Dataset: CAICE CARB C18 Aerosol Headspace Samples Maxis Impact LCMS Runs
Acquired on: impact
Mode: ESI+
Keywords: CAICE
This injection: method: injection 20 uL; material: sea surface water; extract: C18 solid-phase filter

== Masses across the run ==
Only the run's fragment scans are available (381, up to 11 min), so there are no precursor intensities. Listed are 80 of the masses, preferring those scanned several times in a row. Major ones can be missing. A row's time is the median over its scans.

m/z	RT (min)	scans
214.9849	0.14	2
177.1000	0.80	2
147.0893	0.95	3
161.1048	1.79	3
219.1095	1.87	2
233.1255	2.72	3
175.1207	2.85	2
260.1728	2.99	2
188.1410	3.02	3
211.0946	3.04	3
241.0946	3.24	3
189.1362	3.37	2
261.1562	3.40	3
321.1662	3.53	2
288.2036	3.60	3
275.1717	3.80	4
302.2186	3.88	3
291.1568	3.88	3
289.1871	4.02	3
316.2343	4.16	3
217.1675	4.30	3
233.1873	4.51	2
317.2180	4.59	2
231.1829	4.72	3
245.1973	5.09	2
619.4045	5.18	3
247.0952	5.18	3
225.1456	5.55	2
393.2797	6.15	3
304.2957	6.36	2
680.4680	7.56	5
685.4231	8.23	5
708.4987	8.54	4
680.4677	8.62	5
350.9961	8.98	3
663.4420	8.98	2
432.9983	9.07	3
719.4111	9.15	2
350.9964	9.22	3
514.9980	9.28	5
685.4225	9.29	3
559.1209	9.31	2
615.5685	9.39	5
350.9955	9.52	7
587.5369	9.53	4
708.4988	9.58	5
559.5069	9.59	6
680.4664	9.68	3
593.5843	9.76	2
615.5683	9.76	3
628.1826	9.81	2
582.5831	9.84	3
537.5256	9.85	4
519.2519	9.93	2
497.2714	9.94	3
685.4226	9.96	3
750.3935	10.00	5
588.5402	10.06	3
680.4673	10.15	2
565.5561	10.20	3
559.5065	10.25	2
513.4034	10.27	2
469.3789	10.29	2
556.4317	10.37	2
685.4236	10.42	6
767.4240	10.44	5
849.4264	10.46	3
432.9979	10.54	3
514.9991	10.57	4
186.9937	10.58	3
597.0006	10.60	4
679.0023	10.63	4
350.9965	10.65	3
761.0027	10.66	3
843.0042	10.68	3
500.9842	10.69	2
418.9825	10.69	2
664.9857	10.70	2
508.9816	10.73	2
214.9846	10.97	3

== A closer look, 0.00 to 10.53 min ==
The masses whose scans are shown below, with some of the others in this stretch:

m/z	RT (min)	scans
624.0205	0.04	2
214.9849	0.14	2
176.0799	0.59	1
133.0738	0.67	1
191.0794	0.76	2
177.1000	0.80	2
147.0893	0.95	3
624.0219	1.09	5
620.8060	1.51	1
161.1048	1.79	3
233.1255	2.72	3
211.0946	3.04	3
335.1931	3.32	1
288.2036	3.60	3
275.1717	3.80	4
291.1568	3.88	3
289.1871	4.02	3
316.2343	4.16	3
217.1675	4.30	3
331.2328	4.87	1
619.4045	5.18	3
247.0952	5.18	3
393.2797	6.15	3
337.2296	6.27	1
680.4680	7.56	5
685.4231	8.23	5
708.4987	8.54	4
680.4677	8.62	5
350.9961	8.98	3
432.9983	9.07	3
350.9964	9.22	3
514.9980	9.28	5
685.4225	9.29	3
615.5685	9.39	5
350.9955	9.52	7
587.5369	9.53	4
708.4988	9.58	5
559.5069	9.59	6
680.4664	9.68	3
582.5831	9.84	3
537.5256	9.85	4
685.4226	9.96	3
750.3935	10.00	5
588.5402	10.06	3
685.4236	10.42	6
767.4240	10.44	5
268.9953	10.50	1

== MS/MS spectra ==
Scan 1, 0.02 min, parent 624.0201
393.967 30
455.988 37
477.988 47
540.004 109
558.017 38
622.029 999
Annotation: Reads as inorganic or metal-containing ion. This scan alone may not settle the call. (p = 0.75)

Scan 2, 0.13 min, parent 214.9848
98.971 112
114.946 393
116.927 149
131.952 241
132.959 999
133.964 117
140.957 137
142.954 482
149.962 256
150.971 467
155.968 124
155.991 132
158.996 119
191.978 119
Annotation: Reads as inorganic or metal-containing ion. This scan alone may not settle the call. (p = 0.78)

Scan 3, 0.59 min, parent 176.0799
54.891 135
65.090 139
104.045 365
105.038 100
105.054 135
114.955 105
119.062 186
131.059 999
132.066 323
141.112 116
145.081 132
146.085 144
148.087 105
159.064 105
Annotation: Mass differences fit CO to 148.087, CH3NO to 131.059. Low-mass fragments fit 105.054 C4H9O3+. Formula: undetermined. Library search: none.

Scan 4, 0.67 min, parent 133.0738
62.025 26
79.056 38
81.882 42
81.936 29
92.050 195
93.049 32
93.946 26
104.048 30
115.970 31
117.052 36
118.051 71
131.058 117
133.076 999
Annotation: The ion is C8H9N2+. This scan alone may not settle the call.

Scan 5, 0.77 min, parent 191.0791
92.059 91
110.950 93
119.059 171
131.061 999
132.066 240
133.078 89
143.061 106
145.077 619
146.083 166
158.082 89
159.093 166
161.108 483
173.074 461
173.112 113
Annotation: Procodazole, O=C(O)CCc1nc2ccccc2[nH]1; C10H10N2O2, [M+H]+. No standard was run. (p = 0.91). Likely class: Benzimidazoles. This scan alone may not settle the call.
Chance of each structure for C10H10N2O2 [M+H]+:
Procodazole, O=C(O)CCc1nc2ccccc2[nH]1 91%
none of these 9%

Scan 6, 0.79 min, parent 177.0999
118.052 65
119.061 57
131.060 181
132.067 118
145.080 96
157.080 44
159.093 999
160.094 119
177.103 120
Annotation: Mass differences fit C2H6O to 131.060. Ion C10H13N2O+, likely [M+H]+ of C10H12N2O; structure open. (p = 0.88).
Chance of each structure for C10H12N2O [M+H]+:
3-(1H-benzimidazol-2-yl)propan-1-ol, OCCCc1nc2ccccc2[nH]1 45%
none of these 55%

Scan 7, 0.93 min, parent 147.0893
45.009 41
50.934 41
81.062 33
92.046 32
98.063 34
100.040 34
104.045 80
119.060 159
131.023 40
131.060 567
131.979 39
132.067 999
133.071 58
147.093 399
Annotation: Mass differences fit C2H4 to 119.060. [M+H]+ of C9H10N2; best candidate, uncertain: 2-Ethylbenzimidazole, CCc1nc2ccccc2[nH]1. This scan alone may not settle the call. (p = 0.50).
Chance of each structure for C9H10N2 [M+H]+:
2-Ethylbenzimidazole, CCc1nc2ccccc2[nH]1 50%
none of these 50%

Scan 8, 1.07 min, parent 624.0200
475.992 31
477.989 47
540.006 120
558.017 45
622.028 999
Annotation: Reads as inorganic or metal-containing ion. This scan alone may not settle the call. (p = 0.77)

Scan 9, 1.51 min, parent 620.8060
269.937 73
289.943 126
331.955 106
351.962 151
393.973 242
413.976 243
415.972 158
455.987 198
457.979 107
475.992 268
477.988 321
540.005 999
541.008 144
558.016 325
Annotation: Reads as inorganic or metal-containing ion. (p = 0.80)

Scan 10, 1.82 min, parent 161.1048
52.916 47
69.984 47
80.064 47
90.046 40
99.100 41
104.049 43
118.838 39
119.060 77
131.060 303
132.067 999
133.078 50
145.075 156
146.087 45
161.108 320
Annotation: Ion C10H13N2+, likely [M+H]+ of C10H12N2; structure open. (p = 0.88).
Chance of each structure for C10H12N2 [M+H]+:
2-propyl-1H-benzimidazole, CCCc1nc2ccccc2[nH]1 24%
none of these 76%

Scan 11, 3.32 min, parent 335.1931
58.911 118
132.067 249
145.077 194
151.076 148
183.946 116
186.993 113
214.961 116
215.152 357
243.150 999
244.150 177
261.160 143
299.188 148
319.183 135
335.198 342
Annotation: Tentative formulas, best first: C18H27N2O4+ 0.30. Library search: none.

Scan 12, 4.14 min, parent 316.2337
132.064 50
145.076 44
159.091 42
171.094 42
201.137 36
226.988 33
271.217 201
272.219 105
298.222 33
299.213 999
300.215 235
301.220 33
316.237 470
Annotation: Tentative formulas, best first: C19H30N3O+ 0.16. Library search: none.

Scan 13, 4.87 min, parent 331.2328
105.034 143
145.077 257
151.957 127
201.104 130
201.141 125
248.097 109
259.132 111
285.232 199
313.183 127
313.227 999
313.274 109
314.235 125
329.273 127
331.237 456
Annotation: Ion formula probably C20H31N2O2+. This scan alone may not settle the call. (p = 0.82)

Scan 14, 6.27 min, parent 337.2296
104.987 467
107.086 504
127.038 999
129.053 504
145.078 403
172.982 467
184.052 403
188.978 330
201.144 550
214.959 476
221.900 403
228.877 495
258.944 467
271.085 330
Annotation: Ion formula probably C18H34NaO4+. Another ion of the same compound would help confirm this.

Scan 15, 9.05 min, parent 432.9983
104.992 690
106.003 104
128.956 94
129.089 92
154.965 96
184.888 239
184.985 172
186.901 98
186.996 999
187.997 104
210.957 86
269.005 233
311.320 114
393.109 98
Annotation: Reads as salt cluster ion (C10H15O10Na6+). This scan alone may not settle the call. (p = 0.55)

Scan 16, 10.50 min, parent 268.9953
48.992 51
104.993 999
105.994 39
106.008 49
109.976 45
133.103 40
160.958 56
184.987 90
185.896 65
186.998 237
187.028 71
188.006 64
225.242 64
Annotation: Reads as salt cluster ion (C6H9O6Na4+). (p = 0.97)

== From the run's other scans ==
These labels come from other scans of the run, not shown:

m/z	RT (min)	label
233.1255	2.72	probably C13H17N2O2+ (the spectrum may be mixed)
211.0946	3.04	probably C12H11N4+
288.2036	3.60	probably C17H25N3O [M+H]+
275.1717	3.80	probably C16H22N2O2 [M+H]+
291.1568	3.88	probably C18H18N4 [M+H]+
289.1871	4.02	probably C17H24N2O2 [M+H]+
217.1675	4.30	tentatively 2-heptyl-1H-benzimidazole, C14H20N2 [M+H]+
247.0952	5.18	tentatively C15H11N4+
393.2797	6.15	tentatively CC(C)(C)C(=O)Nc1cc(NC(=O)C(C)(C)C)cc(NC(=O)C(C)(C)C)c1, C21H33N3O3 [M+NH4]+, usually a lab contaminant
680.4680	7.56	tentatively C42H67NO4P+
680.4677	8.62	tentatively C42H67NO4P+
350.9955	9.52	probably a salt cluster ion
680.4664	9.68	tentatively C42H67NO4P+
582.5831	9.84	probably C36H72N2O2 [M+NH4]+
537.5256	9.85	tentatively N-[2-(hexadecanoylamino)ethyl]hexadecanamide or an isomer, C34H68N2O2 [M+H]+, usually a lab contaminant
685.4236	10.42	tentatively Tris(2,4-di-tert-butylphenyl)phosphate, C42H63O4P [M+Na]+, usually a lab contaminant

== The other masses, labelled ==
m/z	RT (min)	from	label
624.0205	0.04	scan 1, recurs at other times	probably an inorganic or metal-containing ion (perhaps background, or a peak's tail)
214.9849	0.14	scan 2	probably an inorganic or metal-containing ion
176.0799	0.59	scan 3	not assigned
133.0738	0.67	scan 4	probably C8H9N2+
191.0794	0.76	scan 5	likely Procodazole, C10H10N2O2 [M+H]+
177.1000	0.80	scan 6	probably C10H12N2O [M+H]+
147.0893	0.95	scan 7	tentatively 2-Ethylbenzimidazole, C9H10N2 [M+H]+
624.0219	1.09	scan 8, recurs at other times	probably an inorganic or metal-containing ion (perhaps background, or a peak's tail)
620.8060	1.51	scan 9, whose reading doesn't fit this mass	not assigned
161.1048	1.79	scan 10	probably C10H12N2 [M+H]+
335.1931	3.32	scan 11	not assigned
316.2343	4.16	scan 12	not assigned
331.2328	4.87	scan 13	tentatively C20H31N2O2+
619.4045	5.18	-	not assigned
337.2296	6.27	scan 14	tentatively C18H34NaO4+
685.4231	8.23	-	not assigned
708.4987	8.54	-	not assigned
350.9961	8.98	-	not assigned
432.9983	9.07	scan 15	probably a salt cluster ion
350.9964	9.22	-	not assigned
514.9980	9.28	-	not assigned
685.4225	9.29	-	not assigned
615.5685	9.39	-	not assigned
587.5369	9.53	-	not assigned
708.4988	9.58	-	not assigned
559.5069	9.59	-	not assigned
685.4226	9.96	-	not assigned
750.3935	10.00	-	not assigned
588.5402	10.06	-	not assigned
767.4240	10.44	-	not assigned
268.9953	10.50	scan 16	probably a salt cluster ion